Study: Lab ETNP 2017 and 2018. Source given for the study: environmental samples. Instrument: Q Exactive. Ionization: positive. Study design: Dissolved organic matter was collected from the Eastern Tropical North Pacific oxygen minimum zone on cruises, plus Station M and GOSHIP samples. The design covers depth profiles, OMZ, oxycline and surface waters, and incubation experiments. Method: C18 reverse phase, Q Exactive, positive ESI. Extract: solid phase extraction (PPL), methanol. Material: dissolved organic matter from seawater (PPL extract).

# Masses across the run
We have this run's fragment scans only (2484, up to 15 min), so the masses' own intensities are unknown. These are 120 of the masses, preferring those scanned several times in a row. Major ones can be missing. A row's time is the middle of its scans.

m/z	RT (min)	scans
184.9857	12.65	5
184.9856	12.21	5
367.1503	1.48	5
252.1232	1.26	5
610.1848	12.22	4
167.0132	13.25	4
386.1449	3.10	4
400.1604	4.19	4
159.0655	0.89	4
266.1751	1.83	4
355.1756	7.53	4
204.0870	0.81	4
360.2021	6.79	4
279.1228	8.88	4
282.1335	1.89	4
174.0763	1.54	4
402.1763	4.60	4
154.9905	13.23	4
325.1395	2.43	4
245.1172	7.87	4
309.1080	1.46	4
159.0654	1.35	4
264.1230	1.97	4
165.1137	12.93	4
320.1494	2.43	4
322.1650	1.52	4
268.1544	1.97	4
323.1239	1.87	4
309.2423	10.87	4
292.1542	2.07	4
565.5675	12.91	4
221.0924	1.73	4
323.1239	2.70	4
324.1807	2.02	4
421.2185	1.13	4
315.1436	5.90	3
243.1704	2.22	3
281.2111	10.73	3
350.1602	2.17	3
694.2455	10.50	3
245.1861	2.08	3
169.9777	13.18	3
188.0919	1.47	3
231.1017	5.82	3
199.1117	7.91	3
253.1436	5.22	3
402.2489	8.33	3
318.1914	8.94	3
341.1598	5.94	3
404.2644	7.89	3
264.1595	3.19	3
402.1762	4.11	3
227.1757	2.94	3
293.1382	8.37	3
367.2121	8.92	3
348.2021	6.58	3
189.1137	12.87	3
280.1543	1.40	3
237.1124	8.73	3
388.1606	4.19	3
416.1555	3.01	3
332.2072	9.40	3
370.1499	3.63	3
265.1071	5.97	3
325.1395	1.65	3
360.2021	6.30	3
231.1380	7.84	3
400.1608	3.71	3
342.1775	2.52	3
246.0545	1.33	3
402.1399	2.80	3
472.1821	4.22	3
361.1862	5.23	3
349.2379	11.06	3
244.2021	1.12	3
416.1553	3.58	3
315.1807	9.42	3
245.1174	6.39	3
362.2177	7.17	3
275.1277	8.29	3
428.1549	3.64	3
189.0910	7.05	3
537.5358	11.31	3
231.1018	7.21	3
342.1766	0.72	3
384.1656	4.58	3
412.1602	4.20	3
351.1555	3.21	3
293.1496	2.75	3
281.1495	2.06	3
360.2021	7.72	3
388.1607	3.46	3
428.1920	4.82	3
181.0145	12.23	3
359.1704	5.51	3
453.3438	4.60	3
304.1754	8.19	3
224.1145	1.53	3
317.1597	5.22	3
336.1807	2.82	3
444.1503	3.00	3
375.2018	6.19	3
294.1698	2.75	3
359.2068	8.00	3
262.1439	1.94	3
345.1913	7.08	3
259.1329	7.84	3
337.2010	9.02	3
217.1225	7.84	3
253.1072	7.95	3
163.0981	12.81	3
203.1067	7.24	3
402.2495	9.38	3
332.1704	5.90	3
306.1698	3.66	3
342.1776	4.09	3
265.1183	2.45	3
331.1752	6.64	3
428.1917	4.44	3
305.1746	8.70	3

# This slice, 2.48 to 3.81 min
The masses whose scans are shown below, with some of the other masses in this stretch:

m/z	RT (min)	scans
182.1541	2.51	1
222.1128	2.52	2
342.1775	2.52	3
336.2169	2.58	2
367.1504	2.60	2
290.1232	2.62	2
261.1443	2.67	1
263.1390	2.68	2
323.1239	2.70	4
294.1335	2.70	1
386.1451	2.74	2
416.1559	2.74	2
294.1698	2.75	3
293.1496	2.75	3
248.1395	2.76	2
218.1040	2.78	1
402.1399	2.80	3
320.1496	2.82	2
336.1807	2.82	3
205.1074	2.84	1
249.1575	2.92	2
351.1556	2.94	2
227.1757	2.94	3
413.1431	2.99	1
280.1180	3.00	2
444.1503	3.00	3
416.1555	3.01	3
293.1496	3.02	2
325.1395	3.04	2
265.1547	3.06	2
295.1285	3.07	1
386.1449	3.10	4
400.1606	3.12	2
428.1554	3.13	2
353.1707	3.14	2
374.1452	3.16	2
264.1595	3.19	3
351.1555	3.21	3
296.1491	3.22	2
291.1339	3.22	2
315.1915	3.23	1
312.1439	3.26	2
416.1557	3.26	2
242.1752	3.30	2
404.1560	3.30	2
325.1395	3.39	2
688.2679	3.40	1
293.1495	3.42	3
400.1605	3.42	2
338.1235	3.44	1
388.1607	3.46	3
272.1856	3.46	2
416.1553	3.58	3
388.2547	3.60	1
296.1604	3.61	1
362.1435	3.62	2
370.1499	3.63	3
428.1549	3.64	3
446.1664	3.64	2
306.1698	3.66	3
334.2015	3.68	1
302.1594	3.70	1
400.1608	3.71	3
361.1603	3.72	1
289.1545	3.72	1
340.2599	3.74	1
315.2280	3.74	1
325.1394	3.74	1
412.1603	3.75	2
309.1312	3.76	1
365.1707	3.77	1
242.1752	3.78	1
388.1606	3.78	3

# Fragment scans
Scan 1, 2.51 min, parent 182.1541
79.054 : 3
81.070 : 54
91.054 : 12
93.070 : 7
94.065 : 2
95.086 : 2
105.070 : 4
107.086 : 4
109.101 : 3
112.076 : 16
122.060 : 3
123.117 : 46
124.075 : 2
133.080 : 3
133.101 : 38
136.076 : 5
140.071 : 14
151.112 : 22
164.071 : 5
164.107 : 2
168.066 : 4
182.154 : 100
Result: Composition C11H20NO+; not identified further. (p = 1.00).
Fragment ions:
  79.054 C6H7+ (C5H13NO lost)
  81.070 C6H9+ (C5H11NO lost)
  91.054 C7H7+
  93.070 C7H9+ (C4H11NO lost)
  94.065 C6H8N+ (C5H12O lost)
  95.086 C7H11+ (C4H9NO lost)
  105.070 C8H9+
  107.086 C8H11+ (C3H9NO lost)
  109.101 C8H13+ (C3H7NO lost)
  112.076 C6H10NO+ (C5H10 lost)
  123.117 C9H15+ (C2H5NO lost)
  124.075 C7H10NO+ (C4H10 lost)
  133.101 C10H13+
  151.112 C10H15O+ (CH5N lost)
  182.154 C11H20NO+ (precursor)

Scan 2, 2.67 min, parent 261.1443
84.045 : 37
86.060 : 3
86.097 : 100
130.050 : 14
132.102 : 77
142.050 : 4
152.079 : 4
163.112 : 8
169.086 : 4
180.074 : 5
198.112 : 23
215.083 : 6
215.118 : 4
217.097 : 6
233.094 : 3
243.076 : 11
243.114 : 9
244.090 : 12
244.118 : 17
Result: C11H21N2O5+; most likely C11H20N2O5 as [M+H]+. No structure assigned. (p = 0.98). Likely class: Carboxylic acids and derivatives.
Fragment ions:
  84.045 C4H6NO+ (C7H15NO4 lost)
  86.097 C5H12N+ (C6H9NO5 lost)
  130.050 C5H8NO3+ (C6H13NO2 lost)
  132.102 C6H14NO2+ (C5H7NO3 lost)
  142.050 C6H8NO3+ (C5H13NO2 lost)
  198.112 C10H16NO3+ (CH5NO2 lost)
  244.118 C11H18NO5+ (NH3 lost)

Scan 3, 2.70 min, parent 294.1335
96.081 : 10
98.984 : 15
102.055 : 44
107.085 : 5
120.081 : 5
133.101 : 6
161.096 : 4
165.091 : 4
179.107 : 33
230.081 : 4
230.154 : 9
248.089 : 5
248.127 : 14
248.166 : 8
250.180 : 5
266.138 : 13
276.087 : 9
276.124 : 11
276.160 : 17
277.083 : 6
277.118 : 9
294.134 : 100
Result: C15H20NO5+; most likely C15H19NO5 as [M+H]+. No structure assigned. (p = 0.81).
Fragment ions:
  96.081 C6H10N+ (C9H10O5 lost)
  102.055 C4H8NO2+ (C11H12O3 lost)
  107.085 C8H11+ (C7H9NO5 lost)
  120.081 C8H10N+ (C7H10O5 lost)
  133.101 C10H13+ (C5H7NO5 lost)
  161.096 C11H13O+ (C4H7NO4 lost)
  165.091 C10H13O2+ (C5H7NO3 lost)
  179.107 C11H15O2+ (C4H5NO3 lost)
  230.081 C13H12NO3+
  248.127 C14H18NO3+ (CH2O2 lost)
  266.138 C14H20NO4+ (CO lost)
  276.124 C15H18NO4+ (H2O lost)
  294.134 C15H20NO5+ (precursor)

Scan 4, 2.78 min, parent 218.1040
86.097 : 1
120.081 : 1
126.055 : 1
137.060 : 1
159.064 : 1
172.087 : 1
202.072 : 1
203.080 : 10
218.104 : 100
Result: Ion formula probably C10H12N5O+. (p = 0.61).
Fragment ions:
  120.081 C8H10N+ (C2H2N4O lost)
  202.072 C9H8N5O+ (CH4 lost)
  203.080 C9H9N5O+•
  218.104 C10H12N5O+ (precursor)

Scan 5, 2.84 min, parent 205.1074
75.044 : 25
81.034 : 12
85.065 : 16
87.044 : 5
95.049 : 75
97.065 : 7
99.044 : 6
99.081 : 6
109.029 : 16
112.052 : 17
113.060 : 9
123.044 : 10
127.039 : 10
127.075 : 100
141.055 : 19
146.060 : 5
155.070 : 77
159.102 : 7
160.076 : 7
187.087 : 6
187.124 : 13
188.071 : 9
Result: C9H17O5+; most likely C9H16O5 as [M+H]+. No structure assigned. (p = 0.83).
Fragment ions:
  75.044 C3H7O2+ (C6H10O3 lost)
  81.034 C5H5O+
  85.065 C5H9O+ (C4H8O4 lost)
  87.044 C4H7O2+ (C5H10O3 lost)
  95.049 C6H7O+
  97.065 C6H9O+ (C3H8O4 lost)
  99.044 C5H7O2+ (C4H10O3 lost)
  99.081 C6H11O+ (C3H6O4 lost)
  109.029 C6H5O2+
  113.060 C6H9O2+ (C3H8O3 lost)
  123.044 C7H7O2+
  127.039 C6H7O3+
  127.075 C7H11O2+ (C2H6O3 lost)
  141.055 C7H9O3+
  155.070 C8H11O3+
  159.102 C8H15O3+ (CH2O2 lost)

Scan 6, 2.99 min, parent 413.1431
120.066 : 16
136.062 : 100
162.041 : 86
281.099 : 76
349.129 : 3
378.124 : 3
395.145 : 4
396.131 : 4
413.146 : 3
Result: Tentative: N6-Threonylcarbamoyladenosine (C15H20N6O8, [M+H]+), CC(O)C(NC(=O)Nc1ncnc2c1ncn2C1OC(CO)C(O)C1O)C(=O)O, or a close isomer.
Fragment ions:
  120.066 C4H10NO3+
  136.062 C5H6N5+
  162.041 C6H4N5O+
  281.099 C10H13N6O4+ (C5H8O4 lost)
  413.146 C15H21N6O8+ (precursor)

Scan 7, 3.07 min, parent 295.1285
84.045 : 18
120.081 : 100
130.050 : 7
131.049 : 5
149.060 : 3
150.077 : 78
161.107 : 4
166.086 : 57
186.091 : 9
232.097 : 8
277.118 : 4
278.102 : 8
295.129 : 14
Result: Likely Glutamylphenylalanine, NC(CCC(=O)NC(Cc1ccccc1)C(=O)O)C(=O)O (C14H18N2O5, [M+H]+). (p = 0.77). Likely class: Carboxylic acids and derivatives.
Possible structures for C14H18N2O5 [M+H]+ (probability):
  0.77 Glutamylphenylalanine, NC(CCC(=O)NC(Cc1ccccc1)C(=O)O)C(=O)O
  0.23 something else
Fragment ions:
  84.045 C4H6NO+
  120.081 C8H10N+ phenylalanine immonium
  130.050 C5H8NO3+ (*C(=O)CCC(N)C(=O)O)
  131.049 C9H7O+ (C5H12N2O4 lost)
  161.107 C10H13N2+ (C4H6O5 lost)
  166.086 C9H12NO2+ (*NC(Cc1ccccc1)C(=O)O)
  186.091 C12H12NO+ (C2H7NO4 lost)
  232.097 C13H14NO3+ (CH5NO2 lost)
  277.118 C14H17N2O4+ (H2O lost)
  278.102 C14H16NO5+ (NH3 lost)
  295.129 C14H19N2O5+ (precursor)

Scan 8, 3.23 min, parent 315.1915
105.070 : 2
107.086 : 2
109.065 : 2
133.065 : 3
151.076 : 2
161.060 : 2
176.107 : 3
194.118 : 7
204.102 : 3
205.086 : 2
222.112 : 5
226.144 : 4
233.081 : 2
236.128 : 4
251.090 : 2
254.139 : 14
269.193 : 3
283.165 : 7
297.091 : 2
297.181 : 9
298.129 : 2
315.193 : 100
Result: Best formula C15H26N2O5 as [M+H]+; not identified further.
Fragment ions:
  105.070 C8H9+
  107.086 C8H11+
  109.065 C7H9O+
  133.065 C9H9O+
  151.076 C9H11O2+ (C6H16N2O3 lost)
  161.060 C10H9O2+
  194.118 C11H16NO2+ (C4H11NO3 lost)
  204.102 C12H14NO2+
  205.086 C12H13O3+
  222.112 C12H16NO3+
  226.144 C12H20NO3+ (C3H7NO2 lost)
  236.128 C13H18NO3+
  254.139 C13H20NO4+ (C2H7NO lost)
  283.165 C14H23N2O4+ (CH4O lost)
  297.181 C15H25N2O4+ (H2O lost)
  315.193 C15H27N2O5+ (precursor)

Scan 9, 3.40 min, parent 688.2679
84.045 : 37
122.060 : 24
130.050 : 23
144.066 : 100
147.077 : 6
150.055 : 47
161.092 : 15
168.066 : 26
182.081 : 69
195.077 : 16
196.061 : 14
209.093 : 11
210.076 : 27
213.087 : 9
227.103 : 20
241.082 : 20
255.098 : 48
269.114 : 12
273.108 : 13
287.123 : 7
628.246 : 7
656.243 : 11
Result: C28H42N5O15+; most likely C28H41N5O15 as [M+H]+. No structure assigned. (p = 0.90).
Fragment ions:
  84.045 C4H6NO+
  122.060 C7H8NO+
  130.050 C5H8NO3+
  144.066 C6H10NO3+
  147.077 C5H11N2O3+
  150.055 C8H8NO2+
  161.092 C6H13N2O3+
  168.066 C8H10NO3+
  182.081 C9H12NO3+
  195.077 C9H11N2O3+
  196.061 C9H10NO4+
  209.093 C10H13N2O3+
  210.076 C10H12NO4+
  213.087 C9H13N2O4+
  227.103 C10H15N2O4+
  241.082 C10H13N2O5+
  255.098 C11H15N2O5+
  269.114 C12H17N2O5+
  273.108 C11H17N2O6+
  628.246 C26H38N5O13+ (C2H4O2 lost)
  656.243 C27H38N5O14+ (CH4O lost)

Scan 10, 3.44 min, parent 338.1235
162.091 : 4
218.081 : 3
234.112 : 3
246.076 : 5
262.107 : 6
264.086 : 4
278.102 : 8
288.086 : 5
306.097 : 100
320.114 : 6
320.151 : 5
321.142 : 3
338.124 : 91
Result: Composition C16H20NO7+; not identified further. (p = 1.00).
Fragment ions:
  246.076 C13H12NO4+ (C3H8O3 lost)
  262.107 C14H16NO4+ (C2H4O3 lost)
  264.086 C13H14NO5+ (C3H6O2 lost)
  278.102 C14H16NO5+ (C2H4O2 lost)
  288.086 C15H14NO5+
  306.097 C15H16NO6+ (CH4O lost)
  320.114 C16H18NO6+ (H2O lost)
  338.124 C16H20NO7+ (precursor)

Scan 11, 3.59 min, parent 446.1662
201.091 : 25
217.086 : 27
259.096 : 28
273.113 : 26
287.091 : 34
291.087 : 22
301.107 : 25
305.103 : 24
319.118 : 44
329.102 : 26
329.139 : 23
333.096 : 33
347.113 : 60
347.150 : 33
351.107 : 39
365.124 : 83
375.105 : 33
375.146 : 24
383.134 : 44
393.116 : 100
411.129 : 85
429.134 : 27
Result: C19H28NO11+; most likely C19H24O11 as [M+NH4]+. No structure assigned. (p = 0.88).
Fragment ions:
  201.091 C13H13O2+
  217.086 C13H13O3+
  273.113 C16H17O4+
  287.091 C16H15O5+
  301.107 C17H17O5+
  305.103 C16H17O6+
  319.118 C17H19O6+
  329.102 C18H17O6+
  333.096 C17H17O7+
  347.113 C18H19O7+
  351.107 C17H19O8+
  365.124 C18H21O8+
  383.134 C18H23O9+ (CH5NO2 lost)
  411.129 C19H23O10+ (H2O + NH3 lost)

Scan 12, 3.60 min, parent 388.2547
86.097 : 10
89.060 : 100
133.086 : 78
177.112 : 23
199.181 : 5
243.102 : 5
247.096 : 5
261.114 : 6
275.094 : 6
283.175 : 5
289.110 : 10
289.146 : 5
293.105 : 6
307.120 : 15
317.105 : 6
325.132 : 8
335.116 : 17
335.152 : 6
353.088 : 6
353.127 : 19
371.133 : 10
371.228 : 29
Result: Likely Octaethylene glycol, OCCOCCOCCOCCOCCOCCOCCOCCO (C16H34O9, [M+NH4]+). (p = 0.85).
Possible structures for C16H34O9 [M+NH4]+ (probability):
  0.85 Octaethylene glycol, OCCOCCOCCOCCOCCOCCOCCOCCO
  0.15 something else
Fragment ions:
  89.060 C4H9O2+ (*CCOCCO)
  133.086 C6H13O3+ (*CCOCCOCCO)
  177.112 C8H17O4+ (*CCOCCOCCOCCO)
  283.175 C12H27O7+ (*OCCOCCOCCOCCOCCOCCO)
  371.228 C16H35O9+ (NH3 lost)

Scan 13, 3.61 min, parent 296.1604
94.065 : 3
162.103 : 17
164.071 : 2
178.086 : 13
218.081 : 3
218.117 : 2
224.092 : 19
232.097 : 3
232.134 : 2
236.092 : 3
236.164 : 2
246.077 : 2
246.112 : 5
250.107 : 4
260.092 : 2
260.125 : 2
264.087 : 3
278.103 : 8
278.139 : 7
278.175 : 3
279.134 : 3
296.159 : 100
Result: Ion formula probably C14H22N3O4+. A better scan would help confirm this. (p = 0.74).
Possible structures for C14H21N3O4 [M+H]+ (probability):
  0.12 Cc1cc2nc(N)n(CC(O)C(O)C(O)CO)c2cc1C (in silico)
  0.88 something else
Fragment ions:
  94.065 C6H8N+
  162.103 C9H12N3+ (C5H10O4 lost)
  164.071 C9H10NO2+ (C5H12N2O2 lost)
  178.086 C10H12NO2+ (C4H10N2O2 lost)
  218.081 C12H12NO3+
  218.117 C13H16NO2+ (CH6N2O2 lost)
  224.092 C11H14NO4+ (C3H8N2 lost)
  232.097 C13H14NO3+
  236.092 C12H14NO4+ (C2H8N2 lost)
  250.107 C13H16NO4+ (CH6N2 lost)
  279.134 C14H19N2O4+ (NH3 lost)
  296.159 C14H22N3O4+ (precursor)

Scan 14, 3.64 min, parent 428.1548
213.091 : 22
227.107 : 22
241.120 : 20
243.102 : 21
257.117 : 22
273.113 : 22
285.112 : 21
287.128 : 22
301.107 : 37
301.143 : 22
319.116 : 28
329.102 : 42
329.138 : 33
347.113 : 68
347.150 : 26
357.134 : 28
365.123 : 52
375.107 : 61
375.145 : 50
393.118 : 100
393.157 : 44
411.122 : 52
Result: C19H26NO10+; most likely C19H22O10 as [M+NH4]+. No structure assigned. (p = 0.88).
Fragment ions:
  213.091 C14H13O2+
  227.107 C15H15O2+
  243.102 C15H15O3+ (C4H11NO7 lost)
  257.117 C16H17O3+ (C3H9NO7 lost)
  273.113 C16H17O4+ (C3H9NO6 lost)
  285.112 C17H17O4+
  287.128 C17H19O4+ (C2H7NO6 lost)
  301.107 C17H17O5+
  301.143 C18H21O4+ (CH5NO6 lost)
  329.102 C18H17O6+
  347.113 C18H19O7+
  365.123 C18H21O8+ (CH5NO2 lost)
  375.107 C19H19O8+ (2 H2O + NH3 lost)
  393.118 C19H21O9+ (H2O + NH3 lost)

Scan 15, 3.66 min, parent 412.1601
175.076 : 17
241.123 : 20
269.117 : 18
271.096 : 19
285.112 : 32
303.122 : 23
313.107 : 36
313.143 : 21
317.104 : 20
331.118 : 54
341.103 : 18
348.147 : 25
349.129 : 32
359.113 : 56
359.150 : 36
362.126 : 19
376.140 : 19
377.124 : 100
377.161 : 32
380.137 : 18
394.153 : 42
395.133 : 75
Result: C19H26NO9+; most likely C19H22O9 as [M+NH4]+. No structure assigned. (p = 0.88).
Fragment ions:
  175.076 C11H11O2+
  241.123 C16H17O2+ (C3H9NO7 lost)
  269.117 C17H17O3+
  271.096 C16H15O4+
  285.112 C17H17O4+
  313.107 C18H17O5+
  331.118 C18H19O6+
  341.103 C19H17O6+
  349.129 C18H21O7+ (CH5NO2 lost)
  359.113 C19H19O7+ (2 H2O + NH3 lost)
  376.140 C19H22NO7+ (2 H2O lost)
  377.124 C19H21O8+ (H2O + NH3 lost)
  395.133 C19H23O9+ (NH3 lost)

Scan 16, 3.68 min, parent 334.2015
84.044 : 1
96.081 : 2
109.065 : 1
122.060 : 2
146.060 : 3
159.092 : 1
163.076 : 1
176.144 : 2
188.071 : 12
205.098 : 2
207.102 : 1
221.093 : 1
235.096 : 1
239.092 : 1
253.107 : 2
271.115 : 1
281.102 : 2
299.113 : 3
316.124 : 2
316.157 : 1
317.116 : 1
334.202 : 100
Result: Ion formula probably C19H28NO4+. A better scan would help confirm this. (p = 0.69).
Possible structures for C19H27NO4 [M+H]+ (probability):
  0.24 Drotebanol, COc1ccc2c(c1OC)C13CCN(C)C(C2)C1(O)CCC(O)C3
  0.03 COc1ccc(C)c(C23CCN(C)C(C)C2(O)CCC(=O)C3)c1O
  0.73 something else
Fragment ions:
  84.044 C4H6NO+
  96.081 C6H10N+
  109.065 C7H9O+
  122.060 C7H8NO+
  146.060 C9H8NO+ (C10H20O3 lost)
  163.076 C10H11O2+ (C9H17NO2 lost)
  176.144 C12H18N+ (C7H10O4 lost)
  188.071 C11H10NO2+ (C8H18O2 lost)
  207.102 C12H15O3+ (C7H13NO lost)
  235.096 C13H15O4+ (C6H13N lost)
  334.202 C19H28NO4+ (precursor)

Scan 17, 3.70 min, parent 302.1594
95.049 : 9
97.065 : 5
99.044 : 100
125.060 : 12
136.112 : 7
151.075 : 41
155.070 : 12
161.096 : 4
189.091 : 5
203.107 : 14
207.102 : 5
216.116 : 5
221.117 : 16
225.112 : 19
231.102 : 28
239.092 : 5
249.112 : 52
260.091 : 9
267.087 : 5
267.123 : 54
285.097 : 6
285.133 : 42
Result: Precursor loses NH3 to 285.133, H2O + NH3 to 267.123. Tentative formulas, best first: C14H24NO6+ 0.71. If right, neutral C14H20O6, [M+NH4]+. Under C14H24NO6+: fragments: 285.133 C14H21O6+, 267.123 C14H19O5+, 249.112 C14H17O4+, 239.092 C12H15O5+, 231.102 C14H15O3+, 225.112 C12H17O4+, 221.117 C13H17O3+, 207.102 C12H15O3+, 203.107 C13H15O2+, 189.091 C12H13O2+, 161.096 C11H13O+, 155.070 C8H11O3+, 151.075 C9H11O2+, 125.060 C7H9O2+, 99.044 C5H7O2+, 97.065 C6H9O+, 95.049 C6H7O+. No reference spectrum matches.

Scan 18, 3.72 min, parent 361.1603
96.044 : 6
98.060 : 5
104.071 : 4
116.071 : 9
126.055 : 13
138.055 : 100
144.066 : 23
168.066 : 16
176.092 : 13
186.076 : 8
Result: Ion formula probably C15H25N2O8+. (p = 0.62).
Possible structures (probability):
  0.09 COC(=O)C(C)NC(=O)C(C)OC1C(O)C2COC(O2)C1NC(C)=O as [M+H]+ (in silico)
  0.04 COC(=O)C(C)NC(=O)C(C)OC1C(O)C(CO)OC(O)C1NC(C)=O as [M+H-H2O]+ (in silico)
  0.87 something else
Fragment ions:
  96.044 C5H6NO+
  98.060 C5H8NO+
  104.071 C4H10NO2+
  116.071 C5H10NO2+
  126.055 C6H8NO2+
  138.055 C7H8NO2+
  144.066 C6H10NO3+
  168.066 C8H10NO3+ (C7H15NO5 lost)
  176.092 C7H14NO4+ (C8H11NO4 lost)
  186.076 C8H12NO4+ (C7H13NO4 lost)

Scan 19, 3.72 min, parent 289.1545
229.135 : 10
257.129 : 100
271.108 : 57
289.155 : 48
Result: Tentatively COC(=O)c1ccc(C)cc1C1=NC(C)(C(C)C)C(=O)N1 (C16H20N2O3, [M+H]+). (p = 0.60).
Possible structures for C16H20N2O3 [M+H]+ (probability):
  0.60 COC(=O)c1ccc(C)cc1C1=NC(C)(C(C)C)C(=O)N1
  0.16 Imazamethabenz methyl (meta), COC(=O)c1cc(C)ccc1C1=NC(C)(C(C)C)C(=O)N1
  0.06 Rollipyrrole, C=CC1=C(C)C(=O)NC1(C=C1NC(=O)C(CC)=C1C)OC
  0.04 CCC1=C(C)C(=O)NC1=Cc1[nH]c(C)c(C(=O)OC)c1C
  0.14 something else
Fragment ions:
  229.135 C14H17N2O+ (C2H4O2 lost)
  257.129 C15H17N2O2+ (CH4O lost)
  289.155 C16H21N2O3+ (precursor)

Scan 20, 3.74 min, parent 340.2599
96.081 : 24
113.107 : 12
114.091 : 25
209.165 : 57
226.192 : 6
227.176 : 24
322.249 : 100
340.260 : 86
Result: Likely O=C1CCCCCNC(=O)CCCCCNC(=O)CCCCCN1 (C18H33N3O3, [M+H]+). (p = 0.75). Likely class: Lactams.
Possible structures for C18H33N3O3 [M+H]+ (probability):
  0.75 O=C1CCCCCNC(=O)CCCCCNC(=O)CCCCCN1
  0.25 something else
Fragment ions:
  96.081 C6H10N+
  113.107 C6H13N2+
  114.091 C6H12NO+
  209.165 C12H21N2O+ (C6H13NO2 lost)
  226.192 C12H24N3O+ (C6H10O2 lost)
  227.176 C12H23N2O2+ (C6H11NO lost)
  322.249 C18H32N3O2+ (H2O lost)
  340.260 C18H34N3O3+ (precursor)

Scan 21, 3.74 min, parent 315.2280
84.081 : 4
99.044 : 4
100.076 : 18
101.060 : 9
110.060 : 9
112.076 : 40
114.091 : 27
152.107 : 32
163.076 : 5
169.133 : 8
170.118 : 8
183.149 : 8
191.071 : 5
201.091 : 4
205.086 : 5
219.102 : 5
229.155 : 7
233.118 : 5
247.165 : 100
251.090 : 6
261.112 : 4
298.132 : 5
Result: Precursor loses C5H8 to 247.165. Low-mass fragments fit 170.118 C9H16NO2+, 169.133 C9H17N2O+, 152.107 C9H14NO+, 114.091 C6H12NO+, 112.076 C6H10NO+, 110.060 C6H8NO+, 101.060 C5H9O2+, 100.076 C5H10NO+. Tentative formulas, best first: C16H31N2O4+ 0.45. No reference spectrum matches.

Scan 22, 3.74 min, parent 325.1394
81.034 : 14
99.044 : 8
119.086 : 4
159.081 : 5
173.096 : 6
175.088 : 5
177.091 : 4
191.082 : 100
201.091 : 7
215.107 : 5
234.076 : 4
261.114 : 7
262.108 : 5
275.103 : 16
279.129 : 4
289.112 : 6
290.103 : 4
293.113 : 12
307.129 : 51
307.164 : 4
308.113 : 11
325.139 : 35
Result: Likely Quinoxalinedione + 2Methyl +, Cc1cc2[nH]c(=O)c(=O)n(CC(O)C(O)C(O)CO)c2cc1C or a close isomer (C15H20N2O6, [M+H]+). (p = 0.77).
Possible structures for C15H20N2O6 [M+H]+ (probability):
  0.27 Quinoxalinedione + 2Methyl +, Cc1cc2[nH]c(=O)c(=O)n(CC(O)C(O)C(O)CO)c2cc1C
  0.73 something else
Fragment ions:
  81.034 C5H5O+
  99.044 C5H7O2+
  159.081 C11H11O+ (C4H10N2O5 lost)
  173.096 C12H13O+ (C3H8N2O5 lost)
  191.082 C10H11N2O2+ (C5H10O4 lost)
  201.091 C13H13O2+ (C2H8N2O4 lost)
  215.107 C14H15O2+ (CH6N2O4 lost)
  262.108 C14H16NO4+ (CH5NO2 lost)
  275.103 C14H15N2O4+
  290.103 C15H16NO5+ (H2O + NH3 lost)
  293.113 C14H17N2O5+ (CH4O lost)
  307.129 C15H19N2O5+ (H2O lost)
  308.113 C15H18NO6+ (NH3 lost)
  325.139 C15H21N2O6+ (precursor)

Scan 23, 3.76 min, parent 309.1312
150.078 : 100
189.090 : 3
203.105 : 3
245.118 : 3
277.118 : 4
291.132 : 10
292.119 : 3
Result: C12H17N6O4+; most likely C12H16N6O4 as [M+H]+. No structure assigned. (p = 0.94). Likely class: Purine nucleosides.
Possible structures for C12H16N6O4 [M+H]+ (probability):
  0.27 CNC(=O)C1OC(n2cnc3c(NC)ncnc32)C(O)C1O
  0.73 something else
Fragment ions:
  150.078 C6H8N5+ (C6H9NO4 lost)

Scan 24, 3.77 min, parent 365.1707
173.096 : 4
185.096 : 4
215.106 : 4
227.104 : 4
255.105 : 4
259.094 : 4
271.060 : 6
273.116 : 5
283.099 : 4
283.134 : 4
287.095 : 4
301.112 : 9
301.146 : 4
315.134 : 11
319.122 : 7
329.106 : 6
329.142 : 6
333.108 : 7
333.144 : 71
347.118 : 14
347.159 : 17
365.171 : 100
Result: Composition C18H25N2O6+; not identified further. A better scan would help confirm this. (p = 0.96).
Fragment ions:
  173.096 C12H13O+ (C6H12N2O5 lost)
  185.096 C13H13O+ (C5H12N2O5 lost)
  315.134 C17H19N2O4+
  333.144 C17H21N2O5+ (CH4O lost)
  347.159 C18H23N2O5+ (H2O lost)
  365.171 C18H25N2O6+ (precursor)

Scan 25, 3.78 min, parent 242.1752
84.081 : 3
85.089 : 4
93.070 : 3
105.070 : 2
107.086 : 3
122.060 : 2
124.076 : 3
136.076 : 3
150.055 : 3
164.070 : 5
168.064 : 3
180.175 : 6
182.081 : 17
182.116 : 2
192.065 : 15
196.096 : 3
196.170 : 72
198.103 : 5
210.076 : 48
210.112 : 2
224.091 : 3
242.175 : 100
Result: C13H24NO3+; most likely C13H23NO3 as [M+H]+. No structure assigned.

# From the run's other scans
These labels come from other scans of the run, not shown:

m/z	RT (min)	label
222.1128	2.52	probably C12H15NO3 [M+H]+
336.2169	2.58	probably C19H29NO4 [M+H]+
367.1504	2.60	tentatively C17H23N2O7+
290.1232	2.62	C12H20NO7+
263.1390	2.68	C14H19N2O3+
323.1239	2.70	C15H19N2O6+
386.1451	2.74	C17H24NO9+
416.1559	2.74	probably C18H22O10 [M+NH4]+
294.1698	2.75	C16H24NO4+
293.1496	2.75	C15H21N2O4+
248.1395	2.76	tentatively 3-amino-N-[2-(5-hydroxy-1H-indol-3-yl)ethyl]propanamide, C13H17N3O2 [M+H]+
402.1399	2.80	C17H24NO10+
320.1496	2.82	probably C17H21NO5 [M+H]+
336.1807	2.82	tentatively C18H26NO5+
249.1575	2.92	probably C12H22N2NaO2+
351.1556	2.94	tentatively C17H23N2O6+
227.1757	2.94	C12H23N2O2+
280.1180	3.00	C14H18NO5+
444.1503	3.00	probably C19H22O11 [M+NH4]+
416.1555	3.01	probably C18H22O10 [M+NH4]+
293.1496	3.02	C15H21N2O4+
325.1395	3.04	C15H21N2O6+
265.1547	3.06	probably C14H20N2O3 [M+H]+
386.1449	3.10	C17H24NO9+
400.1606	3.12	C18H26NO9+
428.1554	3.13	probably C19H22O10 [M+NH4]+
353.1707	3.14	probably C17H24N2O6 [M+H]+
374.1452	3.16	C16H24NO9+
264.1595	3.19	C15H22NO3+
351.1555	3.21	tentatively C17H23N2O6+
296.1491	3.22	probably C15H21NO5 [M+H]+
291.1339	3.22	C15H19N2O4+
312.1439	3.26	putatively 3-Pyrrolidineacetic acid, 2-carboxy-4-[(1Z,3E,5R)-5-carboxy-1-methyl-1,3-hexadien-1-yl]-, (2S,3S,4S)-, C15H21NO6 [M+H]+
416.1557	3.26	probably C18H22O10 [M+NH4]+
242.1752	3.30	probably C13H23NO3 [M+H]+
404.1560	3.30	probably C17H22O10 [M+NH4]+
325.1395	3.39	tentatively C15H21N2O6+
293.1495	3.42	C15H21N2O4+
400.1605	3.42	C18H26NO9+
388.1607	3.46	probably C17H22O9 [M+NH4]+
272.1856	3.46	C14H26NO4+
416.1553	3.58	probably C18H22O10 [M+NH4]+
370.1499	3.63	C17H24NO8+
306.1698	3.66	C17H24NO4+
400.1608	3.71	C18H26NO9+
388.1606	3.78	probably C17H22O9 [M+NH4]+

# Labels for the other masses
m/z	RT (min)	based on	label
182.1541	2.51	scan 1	C11H20NO+
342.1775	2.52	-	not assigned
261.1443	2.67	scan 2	probably C11H20N2O5 [M+H]+
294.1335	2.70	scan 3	probably C15H19NO5 [M+H]+
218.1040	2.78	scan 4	tentatively C10H12N5O+
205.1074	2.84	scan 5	probably C9H16O5 [M+H]+
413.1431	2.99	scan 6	tentatively N6-Threonylcarbamoyladenosine or an isomer, C15H20N6O8 [M+H]+
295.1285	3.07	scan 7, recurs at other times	likely Glutamylphenylalanine, C14H18N2O5 [M+H]+ (perhaps background, or a peak's tail)
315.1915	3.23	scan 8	probably C15H26N2O5 [M+H]+
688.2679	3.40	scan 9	probably C28H41N5O15 [M+H]+
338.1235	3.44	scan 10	C16H20NO7+
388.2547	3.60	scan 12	likely Octaethylene glycol, C16H34O9 [M+NH4]+, usually a lab contaminant
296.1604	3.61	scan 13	tentatively C14H22N3O4+
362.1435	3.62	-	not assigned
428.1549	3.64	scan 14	probably C19H22O10 [M+NH4]+
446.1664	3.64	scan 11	probably C19H24O11 [M+NH4]+
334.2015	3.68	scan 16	tentatively C19H28NO4+
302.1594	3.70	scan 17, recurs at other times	not assigned (perhaps background, or a peak's tail)
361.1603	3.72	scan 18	tentatively C15H25N2O8+
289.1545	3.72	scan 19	tentatively COC(=O)c1ccc(C)cc1C1=NC(C)(C(C)C)C(=O)N1, C16H20N2O3 [M+H]+
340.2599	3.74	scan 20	likely O=C1CCCCCNC(=O)CCCCCNC(=O)CCCCCN1, C18H33N3O3 [M+H]+, usually a lab contaminant
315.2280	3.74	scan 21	not assigned
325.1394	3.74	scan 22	likely Quinoxalinedione + 2Methyl + or an isomer, C15H20N2O6 [M+H]+
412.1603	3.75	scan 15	probably C19H22O9 [M+NH4]+
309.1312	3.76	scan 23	probably C12H16N6O4 [M+H]+
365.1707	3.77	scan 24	probably C18H25N2O6+
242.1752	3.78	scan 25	probably C13H23NO3 [M+H]+